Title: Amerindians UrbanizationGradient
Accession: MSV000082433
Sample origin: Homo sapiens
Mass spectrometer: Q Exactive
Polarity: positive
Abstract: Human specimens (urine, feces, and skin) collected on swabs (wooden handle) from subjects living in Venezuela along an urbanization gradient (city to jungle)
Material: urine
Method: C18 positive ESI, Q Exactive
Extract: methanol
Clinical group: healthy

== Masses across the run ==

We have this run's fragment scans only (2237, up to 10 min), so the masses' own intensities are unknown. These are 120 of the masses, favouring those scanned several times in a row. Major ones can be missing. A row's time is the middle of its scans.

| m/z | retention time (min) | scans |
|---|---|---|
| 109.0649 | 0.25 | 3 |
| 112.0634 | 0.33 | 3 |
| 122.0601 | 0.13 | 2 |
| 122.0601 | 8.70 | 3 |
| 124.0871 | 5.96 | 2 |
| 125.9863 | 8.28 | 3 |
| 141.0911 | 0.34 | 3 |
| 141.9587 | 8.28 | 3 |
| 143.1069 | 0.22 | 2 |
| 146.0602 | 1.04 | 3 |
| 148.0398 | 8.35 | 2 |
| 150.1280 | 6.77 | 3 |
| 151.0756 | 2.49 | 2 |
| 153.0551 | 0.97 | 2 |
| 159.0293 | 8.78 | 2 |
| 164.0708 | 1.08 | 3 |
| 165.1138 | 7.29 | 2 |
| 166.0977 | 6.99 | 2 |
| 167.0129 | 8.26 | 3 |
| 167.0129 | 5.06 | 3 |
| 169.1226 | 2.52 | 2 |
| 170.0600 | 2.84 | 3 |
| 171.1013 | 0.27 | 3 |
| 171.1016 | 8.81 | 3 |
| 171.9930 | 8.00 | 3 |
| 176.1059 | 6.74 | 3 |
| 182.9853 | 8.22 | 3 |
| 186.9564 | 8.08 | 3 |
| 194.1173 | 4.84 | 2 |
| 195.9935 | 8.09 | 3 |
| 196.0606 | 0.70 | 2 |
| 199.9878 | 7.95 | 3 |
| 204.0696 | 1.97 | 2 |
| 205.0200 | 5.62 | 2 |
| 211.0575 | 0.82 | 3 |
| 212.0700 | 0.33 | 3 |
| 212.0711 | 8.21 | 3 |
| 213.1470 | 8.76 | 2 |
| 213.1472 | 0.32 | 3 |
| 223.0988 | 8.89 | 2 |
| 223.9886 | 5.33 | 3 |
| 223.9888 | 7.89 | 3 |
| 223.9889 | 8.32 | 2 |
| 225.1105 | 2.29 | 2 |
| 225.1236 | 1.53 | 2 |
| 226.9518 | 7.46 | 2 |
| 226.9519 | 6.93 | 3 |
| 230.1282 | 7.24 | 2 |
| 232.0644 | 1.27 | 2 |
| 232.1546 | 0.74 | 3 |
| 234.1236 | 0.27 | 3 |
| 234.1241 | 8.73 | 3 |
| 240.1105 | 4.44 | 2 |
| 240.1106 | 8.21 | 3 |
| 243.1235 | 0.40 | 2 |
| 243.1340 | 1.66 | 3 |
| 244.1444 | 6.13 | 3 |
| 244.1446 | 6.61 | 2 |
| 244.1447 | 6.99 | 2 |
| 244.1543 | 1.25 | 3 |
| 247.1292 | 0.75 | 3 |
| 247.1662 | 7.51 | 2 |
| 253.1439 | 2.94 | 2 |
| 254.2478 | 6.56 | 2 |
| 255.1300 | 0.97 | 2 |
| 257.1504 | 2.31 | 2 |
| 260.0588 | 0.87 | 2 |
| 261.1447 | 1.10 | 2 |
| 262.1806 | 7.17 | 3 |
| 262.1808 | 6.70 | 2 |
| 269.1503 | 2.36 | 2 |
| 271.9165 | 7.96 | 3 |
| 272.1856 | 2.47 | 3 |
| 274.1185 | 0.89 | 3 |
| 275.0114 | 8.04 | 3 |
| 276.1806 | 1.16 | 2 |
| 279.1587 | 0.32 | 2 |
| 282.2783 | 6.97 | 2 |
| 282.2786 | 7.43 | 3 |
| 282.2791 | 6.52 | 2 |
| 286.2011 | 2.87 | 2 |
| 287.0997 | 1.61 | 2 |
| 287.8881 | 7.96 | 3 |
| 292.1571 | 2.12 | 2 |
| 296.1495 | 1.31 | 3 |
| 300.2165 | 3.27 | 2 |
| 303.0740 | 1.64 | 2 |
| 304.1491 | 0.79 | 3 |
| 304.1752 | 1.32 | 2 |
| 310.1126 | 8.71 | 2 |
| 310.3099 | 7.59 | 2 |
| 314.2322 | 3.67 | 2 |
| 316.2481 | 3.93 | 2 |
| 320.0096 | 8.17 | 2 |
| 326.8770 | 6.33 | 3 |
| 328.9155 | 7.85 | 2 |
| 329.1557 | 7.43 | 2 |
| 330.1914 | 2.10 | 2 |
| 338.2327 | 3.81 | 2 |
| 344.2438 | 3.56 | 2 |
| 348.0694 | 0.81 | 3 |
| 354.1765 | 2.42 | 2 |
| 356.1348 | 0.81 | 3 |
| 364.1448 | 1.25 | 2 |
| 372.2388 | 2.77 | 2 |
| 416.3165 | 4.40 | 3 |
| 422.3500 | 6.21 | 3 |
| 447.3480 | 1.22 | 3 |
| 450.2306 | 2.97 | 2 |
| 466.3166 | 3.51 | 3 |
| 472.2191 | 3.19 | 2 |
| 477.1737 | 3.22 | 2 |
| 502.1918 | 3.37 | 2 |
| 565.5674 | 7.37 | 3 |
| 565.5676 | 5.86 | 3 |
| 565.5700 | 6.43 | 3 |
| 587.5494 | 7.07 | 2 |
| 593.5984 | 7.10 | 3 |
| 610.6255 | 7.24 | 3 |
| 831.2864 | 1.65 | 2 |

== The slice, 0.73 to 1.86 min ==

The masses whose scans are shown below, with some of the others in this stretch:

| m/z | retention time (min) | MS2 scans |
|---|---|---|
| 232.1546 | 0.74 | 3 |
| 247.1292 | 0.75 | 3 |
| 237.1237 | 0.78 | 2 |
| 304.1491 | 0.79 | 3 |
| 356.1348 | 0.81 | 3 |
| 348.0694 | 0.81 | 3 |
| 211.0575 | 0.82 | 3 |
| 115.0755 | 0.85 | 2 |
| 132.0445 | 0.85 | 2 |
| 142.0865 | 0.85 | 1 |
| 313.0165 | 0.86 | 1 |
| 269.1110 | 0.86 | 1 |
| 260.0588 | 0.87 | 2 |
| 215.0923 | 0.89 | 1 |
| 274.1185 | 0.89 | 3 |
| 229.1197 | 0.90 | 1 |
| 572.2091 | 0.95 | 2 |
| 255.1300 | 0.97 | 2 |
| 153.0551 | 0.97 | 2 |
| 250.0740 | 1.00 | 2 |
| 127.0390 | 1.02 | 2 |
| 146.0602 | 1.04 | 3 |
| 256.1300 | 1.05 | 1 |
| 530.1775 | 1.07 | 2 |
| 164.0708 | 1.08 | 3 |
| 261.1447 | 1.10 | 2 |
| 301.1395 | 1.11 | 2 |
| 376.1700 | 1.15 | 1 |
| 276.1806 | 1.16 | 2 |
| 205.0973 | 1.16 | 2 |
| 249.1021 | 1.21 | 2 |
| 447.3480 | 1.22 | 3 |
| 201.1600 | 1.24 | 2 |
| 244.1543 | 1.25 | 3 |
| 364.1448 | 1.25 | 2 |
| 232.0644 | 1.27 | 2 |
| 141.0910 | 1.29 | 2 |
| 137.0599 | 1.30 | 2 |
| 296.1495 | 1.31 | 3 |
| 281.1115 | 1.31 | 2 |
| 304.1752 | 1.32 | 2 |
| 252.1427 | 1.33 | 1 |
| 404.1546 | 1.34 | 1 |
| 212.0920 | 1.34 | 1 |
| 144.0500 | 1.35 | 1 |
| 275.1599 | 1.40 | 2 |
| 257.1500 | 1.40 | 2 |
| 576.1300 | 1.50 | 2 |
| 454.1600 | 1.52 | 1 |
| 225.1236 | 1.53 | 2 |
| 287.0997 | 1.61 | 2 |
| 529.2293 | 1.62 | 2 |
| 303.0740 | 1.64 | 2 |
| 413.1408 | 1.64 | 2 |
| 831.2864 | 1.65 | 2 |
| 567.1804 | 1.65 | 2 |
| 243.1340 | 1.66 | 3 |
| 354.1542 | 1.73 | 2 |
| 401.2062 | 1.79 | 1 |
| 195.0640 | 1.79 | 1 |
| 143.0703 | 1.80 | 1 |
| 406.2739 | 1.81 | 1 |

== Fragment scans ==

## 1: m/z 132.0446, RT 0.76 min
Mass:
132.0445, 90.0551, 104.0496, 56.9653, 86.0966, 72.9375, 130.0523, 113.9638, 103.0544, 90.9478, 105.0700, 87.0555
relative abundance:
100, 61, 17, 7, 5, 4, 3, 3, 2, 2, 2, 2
Ion formula C8H6NO+; adduct and structure open. Another ion of the same compound would help confirm this.

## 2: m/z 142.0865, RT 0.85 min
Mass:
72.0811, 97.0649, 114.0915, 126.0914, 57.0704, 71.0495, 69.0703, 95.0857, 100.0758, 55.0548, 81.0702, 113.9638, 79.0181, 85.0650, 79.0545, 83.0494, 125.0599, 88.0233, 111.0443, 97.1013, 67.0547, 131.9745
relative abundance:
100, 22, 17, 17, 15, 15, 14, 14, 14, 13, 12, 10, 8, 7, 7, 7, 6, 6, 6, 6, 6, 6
C7H12NO2+; most likely C7H11NO2 as [M+H]+. No structure assigned. Confidence 0.73.
Fragment ions: 55.0548: C4H7+; 57.0704: C4H9+; 67.0547: C5H7+; 69.0703: C5H9+; 71.0495: C4H7O+; 72.0811: C4H10N+; 79.0181: C5H3O+; 79.0545: C6H7+; 81.0702: C6H9+; 83.0494: C5H7O+; 85.0650: C5H9O+; 97.0649: C6H9O+; 100.0758: C5H10NO+; 111.0443: C6H7O2+; 114.0915: C6H12NO+; 125.0599: C7H9O2+

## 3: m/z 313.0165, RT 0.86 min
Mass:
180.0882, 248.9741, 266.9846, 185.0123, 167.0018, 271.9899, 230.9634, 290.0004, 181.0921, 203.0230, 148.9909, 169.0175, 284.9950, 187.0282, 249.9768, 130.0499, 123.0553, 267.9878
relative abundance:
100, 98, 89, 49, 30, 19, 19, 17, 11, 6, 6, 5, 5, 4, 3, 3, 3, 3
Likely metal adduct ion. Confidence 0.55.

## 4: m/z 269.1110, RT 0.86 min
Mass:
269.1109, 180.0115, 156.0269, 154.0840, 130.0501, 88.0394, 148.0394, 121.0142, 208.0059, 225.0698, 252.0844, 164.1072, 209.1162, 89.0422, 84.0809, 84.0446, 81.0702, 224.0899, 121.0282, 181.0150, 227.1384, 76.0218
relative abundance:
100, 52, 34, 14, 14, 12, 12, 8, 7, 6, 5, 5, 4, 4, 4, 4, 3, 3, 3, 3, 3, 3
C10H18N2NaO5+; most likely C10H18N2O5 as [M+Na]+. No structure assigned. Another ion of the same compound would help confirm this. Confidence 0.87.
Fragment ions: 81.0702: C6H9+; 84.0446: C4H6NO+; 84.0809: C5H10N+; 88.0394: C3H6NO2+; 121.0142: C3H5O5+; 121.0282: C7H5O2+; 130.0501: C5H8NO3+; 148.0394: C8H6NO2+; 154.0840: C6H13NNaO2+; 156.0269: C4H7NNaO4+; 224.0899: C9H15NNaO4+; 252.0844: C10H15NNaO5+; 269.1109: C10H18N2NaO5+ (precursor)

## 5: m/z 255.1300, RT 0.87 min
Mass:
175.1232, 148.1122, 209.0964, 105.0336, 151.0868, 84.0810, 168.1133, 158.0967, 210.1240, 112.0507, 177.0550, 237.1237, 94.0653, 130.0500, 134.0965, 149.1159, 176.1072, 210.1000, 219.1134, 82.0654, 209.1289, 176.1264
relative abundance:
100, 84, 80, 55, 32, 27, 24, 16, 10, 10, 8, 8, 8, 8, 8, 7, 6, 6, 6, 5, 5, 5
Ion formula probably C10H20N2NaO4+. This spectrum alone may not be enough to confirm it. Some main peaks are unassigned, so the spectrum may be mixed.

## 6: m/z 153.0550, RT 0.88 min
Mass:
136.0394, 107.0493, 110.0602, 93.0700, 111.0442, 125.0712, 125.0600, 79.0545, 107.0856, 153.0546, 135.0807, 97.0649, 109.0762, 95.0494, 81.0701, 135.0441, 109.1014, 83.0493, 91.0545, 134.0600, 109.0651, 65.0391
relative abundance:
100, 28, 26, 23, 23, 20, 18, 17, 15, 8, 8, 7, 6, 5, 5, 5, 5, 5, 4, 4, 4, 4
Ion formula C8H9O3+; adduct and structure open. Some main peaks are unassigned, so the spectrum may be mixed.

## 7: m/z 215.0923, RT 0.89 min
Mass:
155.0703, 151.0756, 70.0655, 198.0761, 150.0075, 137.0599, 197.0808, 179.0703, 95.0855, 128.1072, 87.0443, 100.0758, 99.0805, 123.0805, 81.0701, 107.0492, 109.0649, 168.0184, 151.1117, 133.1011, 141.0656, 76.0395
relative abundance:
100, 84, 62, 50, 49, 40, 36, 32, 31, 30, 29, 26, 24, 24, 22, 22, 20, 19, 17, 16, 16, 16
Mass differences fit H2O to 197.0808, 2 H2O to 179.0703, C2H4O2 to 155.0703, CH2O2 + H2O to 151.0756. Low-mass fragments fit 95.0855 C7H11+, 87.0443 C4H7O2+, 81.0701 C6H9+, 76.0395 C2H6NO2+, 70.0655 C4H8N+. Often a marker: 70.0655 (proline immonium); isomers are possible.

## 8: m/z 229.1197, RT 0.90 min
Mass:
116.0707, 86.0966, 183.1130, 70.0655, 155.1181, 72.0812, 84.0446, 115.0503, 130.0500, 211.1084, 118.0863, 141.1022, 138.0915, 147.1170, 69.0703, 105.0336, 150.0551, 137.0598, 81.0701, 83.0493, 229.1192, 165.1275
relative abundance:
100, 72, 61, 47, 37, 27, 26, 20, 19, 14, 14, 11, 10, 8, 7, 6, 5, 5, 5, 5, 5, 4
C10H17N2O4+; most likely C10H16N2O4 as [M+H]+. No structure assigned. Confidence 0.87. Likely class: Carboxylic acids and derivatives.
Fragment ions: 69.0703: C5H9+; 70.0655: C4H8N+; 72.0812: C4H10N+; 81.0701: C6H9+; 83.0493: C5H7O+; 84.0446: C4H6NO+; 86.0966: C5H12N+; 105.0336: C7H5O+; 115.0503: C4H7N2O2+; 116.0707: C5H10NO2+; 118.0863: C5H12NO2+; 130.0500: C5H8NO3+; 137.0598: C8H9O2+; 138.0915: C8H12NO+; 141.1022: C7H13N2O+; 150.0551: C8H8NO2+; 155.1181: C8H15N2O+; 183.1130: C9H15N2O2+; 211.1084: C10H15N2O3+; 229.1192: C10H17N2O4+ (precursor)
Possible structures for C10H16N2O4 [M+H]+ (probability): 0.23 Pyroglutamylvaline, CC(C)C(NC(=O)C1CCC(=O)N1)C(=O)O; 0.03 Hydroxyprolyl-Proline, O=C(O)C1CCCN1C(=O)C1CC(O)CN1; 0.03 CC(C)C(N)C(=O)N1C(=O)CCC1C(=O)O; 0.71 not listed

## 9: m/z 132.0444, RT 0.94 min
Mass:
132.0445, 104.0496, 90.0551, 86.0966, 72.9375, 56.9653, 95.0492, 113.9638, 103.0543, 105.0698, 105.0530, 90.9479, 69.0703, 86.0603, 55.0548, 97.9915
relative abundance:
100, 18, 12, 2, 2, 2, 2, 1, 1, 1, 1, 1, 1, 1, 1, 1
Ion formula C8H6NO+; adduct and structure open. Another ion of the same compound would help confirm this. Confidence 0.98.
Fragment ions: 104.0496: C7H6N+; 132.0445: C8H6NO+ (precursor)

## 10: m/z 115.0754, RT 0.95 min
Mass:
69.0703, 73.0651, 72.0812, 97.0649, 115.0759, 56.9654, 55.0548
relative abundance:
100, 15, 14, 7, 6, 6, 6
C6H11O2+; most likely C6H10O2 as [M+H]+. No structure assigned. Confidence 0.96. Likely class: Lactones.
Fragment ions: 55.0548: C4H7+; 69.0703: C5H9+; 73.0651: C4H9O+; 97.0649: C6H9O+; 115.0759: C6H11O2+ (precursor)

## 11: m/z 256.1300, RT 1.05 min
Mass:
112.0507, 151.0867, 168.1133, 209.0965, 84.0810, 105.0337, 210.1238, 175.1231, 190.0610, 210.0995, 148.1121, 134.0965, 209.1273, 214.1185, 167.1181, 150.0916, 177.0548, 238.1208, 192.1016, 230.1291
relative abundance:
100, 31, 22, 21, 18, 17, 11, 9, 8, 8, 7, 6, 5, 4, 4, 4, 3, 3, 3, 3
C11H18N3O4+; most likely C11H17N3O4 as [M+H]+. No structure assigned. Confidence 0.78.
Fragment ions: 84.0810: C5H10N+; 105.0337: C7H5O+; 112.0507: C4H6N3O+; 134.0965: C9H12N+; 148.1121: C10H14N+; 151.0867: C8H11N2O+; 168.1133: C8H14N3O+; 190.0610: C9H8N3O2+; 210.1238: C10H16N3O2+
Possible structures for C11H17N3O4 [M+H]+ (probability): 0.21 CC(=O)NC(CCCCNC(=O)CC#N)C(=O)O (in silico); 0.79 not listed

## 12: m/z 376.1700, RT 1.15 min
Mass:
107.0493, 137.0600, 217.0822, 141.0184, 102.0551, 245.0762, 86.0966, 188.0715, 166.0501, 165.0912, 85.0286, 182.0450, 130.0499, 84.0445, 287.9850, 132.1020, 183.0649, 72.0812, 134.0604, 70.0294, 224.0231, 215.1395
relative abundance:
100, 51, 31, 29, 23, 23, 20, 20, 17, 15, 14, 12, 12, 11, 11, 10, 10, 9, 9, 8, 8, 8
C15H26N3O8+; most likely C15H25N3O8 as [M+H]+. No structure assigned. A better scan would help confirm this. Confidence 0.78.
Fragment ions: 70.0294: C3H4NO+; 72.0812: C4H10N+; 84.0445: C4H6NO+; 85.0286: C4H5O2+; 86.0966: C5H12N+; 102.0551: C4H8NO2+; 107.0493: C7H7O+; 130.0499: C5H8NO3+; 132.1020: C6H14NO2+; 134.0604: C8H8NO+; 137.0600: C8H9O2+; 141.0184: C6H5O4+; 165.0912: C10H13O2+; 166.0501: C8H8NO3+; 182.0450: C8H8NO4+; 183.0649: C9H11O4+; 188.0715: C11H10NO2+; 215.1395: C10H19N2O3+; 217.0822: C8H13N2O5+; 245.0762: C9H13N2O6+

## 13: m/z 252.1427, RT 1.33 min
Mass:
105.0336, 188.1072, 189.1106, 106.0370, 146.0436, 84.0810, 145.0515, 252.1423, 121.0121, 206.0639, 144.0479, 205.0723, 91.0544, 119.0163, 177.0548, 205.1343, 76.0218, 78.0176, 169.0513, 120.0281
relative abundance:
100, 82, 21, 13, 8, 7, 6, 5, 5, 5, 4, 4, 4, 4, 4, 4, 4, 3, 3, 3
Ranked ion formulas (unconfirmed): C14H22NOS+ 0.26. Low-mass fragments fit 84.0810 C5H10N+.

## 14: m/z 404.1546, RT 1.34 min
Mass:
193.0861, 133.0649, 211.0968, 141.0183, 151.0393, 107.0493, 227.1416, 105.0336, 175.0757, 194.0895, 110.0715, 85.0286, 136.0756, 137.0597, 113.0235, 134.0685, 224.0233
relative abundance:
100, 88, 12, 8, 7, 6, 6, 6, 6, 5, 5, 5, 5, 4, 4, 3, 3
Ion formula probably C17H26NO10+. Another ion of the same compound would help confirm this. Confidence 0.66.
Fragment ions: 85.0286: C4H5O2+; 105.0336: C7H5O+; 107.0493: C7H7O+; 133.0649: C9H9O+; 141.0183: C6H5O4+; 151.0393: C8H7O3+; 175.0757: C11H11O2+; 193.0861: C11H13O3+; 211.0968: C11H15O4+

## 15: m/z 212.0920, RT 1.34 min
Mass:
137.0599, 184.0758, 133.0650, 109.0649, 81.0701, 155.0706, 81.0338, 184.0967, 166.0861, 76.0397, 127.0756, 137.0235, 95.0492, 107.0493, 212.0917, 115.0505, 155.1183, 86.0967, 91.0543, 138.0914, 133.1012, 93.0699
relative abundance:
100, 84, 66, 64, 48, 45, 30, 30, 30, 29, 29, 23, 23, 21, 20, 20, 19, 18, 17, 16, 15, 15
Mass differences fit CO to 184.0967, CH2O2 to 166.0861, C2H2O3 to 138.0914, C2H5NO2 to 137.0599. Low-mass fragments fit 133.1012 C10H13+, 93.0699 C7H9+, 91.0543 C7H7+, 86.0967 C5H12N+, 81.0701 C6H9+, 81.0338 C5H5O+, 76.0397 C2H6NO2+. Often a marker: 91.0543 (benzyl or tropylium); isomers are possible.

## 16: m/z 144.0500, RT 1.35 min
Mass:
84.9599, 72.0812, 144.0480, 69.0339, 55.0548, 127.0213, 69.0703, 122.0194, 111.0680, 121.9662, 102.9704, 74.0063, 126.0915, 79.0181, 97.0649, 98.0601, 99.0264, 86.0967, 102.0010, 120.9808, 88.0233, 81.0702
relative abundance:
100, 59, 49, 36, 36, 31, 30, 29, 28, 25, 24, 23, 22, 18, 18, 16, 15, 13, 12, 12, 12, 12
Low-mass fragments fit 81.0702 C6H9+, 72.0812 C4H10N+, 69.0703 C5H9+, 69.0339 C4H5O+, 55.0548 C4H7+.

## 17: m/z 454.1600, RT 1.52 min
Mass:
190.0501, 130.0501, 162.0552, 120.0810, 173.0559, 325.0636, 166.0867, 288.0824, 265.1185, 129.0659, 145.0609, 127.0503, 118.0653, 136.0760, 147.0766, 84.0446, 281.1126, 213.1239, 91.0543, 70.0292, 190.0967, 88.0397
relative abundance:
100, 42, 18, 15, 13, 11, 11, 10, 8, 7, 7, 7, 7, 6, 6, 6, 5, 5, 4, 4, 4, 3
Ion formula probably C18H29N3NaO7S+. Another ion of the same compound would help confirm this. Confidence 0.53.
Fragment ions: 84.0446: C4H6NO+; 91.0543: C7H7+; 118.0653: C8H8N+; 120.0810: C8H10N+; 127.0503: C5H7N2O2+; 129.0659: C5H9N2O2+; 130.0501: C5H8NO3+; 136.0760: C8H10NO+; 145.0609: C5H9N2O3+; 147.0766: C5H11N2O3+; 162.0552: C9H8NO2+; 166.0867: C9H12NO2+; 173.0559: C6H9N2O4+; 213.1239: C10H17N2O3+; 265.1185: C13H17N2O4+

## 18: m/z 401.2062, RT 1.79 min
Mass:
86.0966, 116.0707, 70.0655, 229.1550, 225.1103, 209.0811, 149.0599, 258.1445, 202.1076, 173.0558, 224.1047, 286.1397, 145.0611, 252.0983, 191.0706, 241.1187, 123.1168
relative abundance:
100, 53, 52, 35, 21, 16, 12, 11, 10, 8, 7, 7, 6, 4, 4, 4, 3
C17H29N4O7+; most likely C17H28N4O7 as [M+H]+. No structure assigned. Confidence 0.83.
Fragment ions: 70.0655: C4H8N+; 86.0966: C5H12N+; 116.0707: C5H10NO2+; 145.0611: C5H9N2O3+; 149.0599: C9H9O2+; 173.0558: C6H9N2O4+; 202.1076: C9H16NO4+; 209.0811: C11H13O4+; 225.1103: C10H15N3O3+•; 229.1550: C11H21N2O3+; 252.0983: C11H14N3O4+; 258.1445: C11H20N3O4+; 286.1397: C12H20N3O5+

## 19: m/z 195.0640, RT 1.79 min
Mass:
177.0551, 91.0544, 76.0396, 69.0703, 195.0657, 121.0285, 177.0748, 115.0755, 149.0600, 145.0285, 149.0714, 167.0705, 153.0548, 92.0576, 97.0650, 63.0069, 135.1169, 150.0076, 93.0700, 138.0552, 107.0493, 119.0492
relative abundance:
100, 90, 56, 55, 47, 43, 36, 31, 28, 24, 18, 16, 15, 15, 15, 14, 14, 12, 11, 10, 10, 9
C10H11O4+; most likely C10H10O4 as [M+H]+. No structure assigned. Confidence 0.79.
Fragment ions: 63.0069: CH3O3+; 91.0544: C7H7+; 93.0700: C7H9+; 97.0650: C6H9O+; 107.0493: C7H7O+; 119.0492: C8H7O+; 121.0285: C7H5O2+; 145.0285: C9H5O2+; 149.0600: C9H9O2+; 153.0548: C8H9O3+; 167.0705: C9H11O3+; 177.0551: C10H9O3+; 195.0657: C10H11O4+ (precursor)

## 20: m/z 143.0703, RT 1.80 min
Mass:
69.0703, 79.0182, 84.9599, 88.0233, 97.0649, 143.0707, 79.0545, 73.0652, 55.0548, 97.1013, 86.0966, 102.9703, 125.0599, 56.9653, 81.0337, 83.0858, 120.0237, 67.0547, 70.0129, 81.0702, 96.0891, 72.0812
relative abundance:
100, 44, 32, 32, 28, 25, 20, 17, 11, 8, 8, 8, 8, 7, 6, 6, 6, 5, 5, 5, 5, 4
C7H11O3+; most likely C7H10O3 as [M+H]+. No structure assigned. Confidence 0.79.
Fragment ions: 55.0548: C4H7+; 67.0547: C5H7+; 69.0703: C5H9+; 73.0652: C4H9O+; 79.0182: C5H3O+; 79.0545: C6H7+; 81.0337: C5H5O+; 81.0702: C6H9+; 97.0649: C6H9O+; 125.0599: C7H9O2+; 143.0707: C7H11O3+ (precursor)

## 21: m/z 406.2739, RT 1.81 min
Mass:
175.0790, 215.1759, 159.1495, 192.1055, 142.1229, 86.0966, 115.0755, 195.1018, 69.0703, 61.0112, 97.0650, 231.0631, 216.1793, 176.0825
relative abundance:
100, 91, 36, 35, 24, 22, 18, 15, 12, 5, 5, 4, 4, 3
Ranked ion formulas (unconfirmed): C19H40N3O4S+ 0.34. Low-mass fragments fit 86.0966 C5H12N+, 69.0703 C5H9+. Often a marker: 86.0966 (leucine or isoleucine immonium); isomers are possible.

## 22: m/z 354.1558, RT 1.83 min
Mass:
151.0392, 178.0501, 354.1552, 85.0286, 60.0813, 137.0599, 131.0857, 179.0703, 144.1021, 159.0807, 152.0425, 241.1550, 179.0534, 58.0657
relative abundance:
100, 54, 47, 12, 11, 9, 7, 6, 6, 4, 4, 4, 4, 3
C17H24NO7+; most likely C17H23NO7 as [M+H]+. No structure assigned. Confidence 0.76.
Fragment ions: 60.0813: C3H10N+; 85.0286: C4H5O2+; 131.0857: C10H11+; 137.0599: C8H9O2+; 144.1021: C7H14NO2+; 151.0392: C8H7O3+; 159.0807: C11H11O+; 178.0501: C9H8NO3+; 179.0703: C10H11O3+; 354.1552: C17H24NO7+ (precursor)
Possible structures for C17H23NO7 [M+H]+ (probability): 0.19 COc1cc(C(=O)CC(=O)OC(CC(=O)[O-])C[N+](C)(C)C)ccc1O (in silico); 0.81 not listed

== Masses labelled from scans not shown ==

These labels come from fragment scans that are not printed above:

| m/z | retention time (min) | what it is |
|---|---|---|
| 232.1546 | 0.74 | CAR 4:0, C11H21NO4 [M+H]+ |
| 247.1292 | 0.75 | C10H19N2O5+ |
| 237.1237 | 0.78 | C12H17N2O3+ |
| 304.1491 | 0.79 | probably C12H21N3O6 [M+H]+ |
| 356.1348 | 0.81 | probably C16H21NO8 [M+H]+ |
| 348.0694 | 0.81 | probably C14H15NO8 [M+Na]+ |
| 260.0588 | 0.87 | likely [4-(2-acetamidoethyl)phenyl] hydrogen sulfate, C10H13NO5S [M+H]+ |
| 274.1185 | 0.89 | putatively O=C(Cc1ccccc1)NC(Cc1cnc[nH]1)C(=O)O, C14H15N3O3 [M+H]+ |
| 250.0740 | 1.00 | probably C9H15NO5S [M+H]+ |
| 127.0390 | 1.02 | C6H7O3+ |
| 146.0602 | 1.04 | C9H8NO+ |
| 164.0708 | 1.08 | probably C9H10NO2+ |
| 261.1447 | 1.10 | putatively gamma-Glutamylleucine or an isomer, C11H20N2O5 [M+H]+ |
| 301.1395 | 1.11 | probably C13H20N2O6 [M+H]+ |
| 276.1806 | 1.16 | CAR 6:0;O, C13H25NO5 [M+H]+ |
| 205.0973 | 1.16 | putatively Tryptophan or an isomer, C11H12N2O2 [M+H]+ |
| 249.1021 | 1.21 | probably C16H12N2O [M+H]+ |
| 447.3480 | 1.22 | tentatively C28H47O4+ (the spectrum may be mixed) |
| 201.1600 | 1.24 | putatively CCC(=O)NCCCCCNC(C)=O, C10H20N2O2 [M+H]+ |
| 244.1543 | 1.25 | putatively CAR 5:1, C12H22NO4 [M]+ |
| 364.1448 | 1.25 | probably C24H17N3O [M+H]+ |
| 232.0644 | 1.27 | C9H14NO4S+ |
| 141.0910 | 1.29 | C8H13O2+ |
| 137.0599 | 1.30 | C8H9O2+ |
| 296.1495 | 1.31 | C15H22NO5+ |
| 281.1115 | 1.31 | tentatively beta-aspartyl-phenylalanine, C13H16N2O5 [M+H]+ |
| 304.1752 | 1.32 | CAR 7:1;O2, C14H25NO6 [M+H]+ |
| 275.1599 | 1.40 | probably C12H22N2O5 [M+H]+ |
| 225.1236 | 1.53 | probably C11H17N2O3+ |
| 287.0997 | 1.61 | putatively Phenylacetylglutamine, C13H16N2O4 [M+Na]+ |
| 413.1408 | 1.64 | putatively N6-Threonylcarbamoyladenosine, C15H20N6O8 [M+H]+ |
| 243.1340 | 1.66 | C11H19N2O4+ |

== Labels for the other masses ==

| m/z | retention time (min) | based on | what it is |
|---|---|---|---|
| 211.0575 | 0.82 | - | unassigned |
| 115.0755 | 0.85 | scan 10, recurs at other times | probably C6H10O2 [M+H]+ (perhaps background, or a peak's tail) |
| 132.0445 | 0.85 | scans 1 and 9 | probably C8H6NO+ |
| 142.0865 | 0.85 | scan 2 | probably C7H11NO2 [M+H]+ |
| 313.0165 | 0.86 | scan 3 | probably a metal adduct ion |
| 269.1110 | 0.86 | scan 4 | probably C10H18N2O5 [M+Na]+ |
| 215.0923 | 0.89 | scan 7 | unassigned |
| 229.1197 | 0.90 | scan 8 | probably C10H16N2O4 [M+H]+ |
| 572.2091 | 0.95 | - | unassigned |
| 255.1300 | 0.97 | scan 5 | tentatively C10H20N2NaO4+ (the spectrum may be mixed) |
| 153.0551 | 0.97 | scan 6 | probably C8H9O3+ (the spectrum may be mixed) |
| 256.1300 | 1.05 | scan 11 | probably C11H17N3O4 [M+H]+ |
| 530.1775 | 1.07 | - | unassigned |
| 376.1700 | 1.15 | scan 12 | probably C15H25N3O8 [M+H]+ |
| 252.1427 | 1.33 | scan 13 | unassigned |
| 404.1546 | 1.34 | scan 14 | tentatively C17H26NO10+ |
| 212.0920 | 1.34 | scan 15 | unassigned |
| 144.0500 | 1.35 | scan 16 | unassigned |
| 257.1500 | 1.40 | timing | probably [M+H-H2O]+ of the molecule that gives 275.1599 (C12H22N2O5) |
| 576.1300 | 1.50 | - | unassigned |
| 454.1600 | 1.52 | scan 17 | tentatively C18H29N3NaO7S+ |
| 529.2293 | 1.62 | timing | probably [2M+H]+ of the molecule that gives 287.0997 (putatively Phenylacetylglutamine) |
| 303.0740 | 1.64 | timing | probably [M+K]+ of the molecule that gives 287.0997 (putatively Phenylacetylglutamine) |
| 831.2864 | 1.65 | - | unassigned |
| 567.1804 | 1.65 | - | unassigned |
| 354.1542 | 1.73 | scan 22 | probably C17H23NO7 [M+H]+ |
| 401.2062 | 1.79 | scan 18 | probably C17H28N4O7 [M+H]+ |
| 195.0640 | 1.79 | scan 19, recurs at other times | probably C10H10O4 [M+H]+ (perhaps background, or a peak's tail) |
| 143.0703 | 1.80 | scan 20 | probably C7H10O3 [M+H]+ |
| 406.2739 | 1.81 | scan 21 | unassigned |

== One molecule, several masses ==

- At 1.40 min, 2 masses probably come from one molecule, C12H22N2O5: 275.1599 [M+H]+ and 257.1500 [M+H-H2O]+.
- At 1.61 min, 3 masses probably come from one molecule, putatively Phenylacetylglutamine (C13H16N2O4): 287.0997 [M+Na]+, 303.0740 [M+K]+ and 529.2293 [2M+H]+.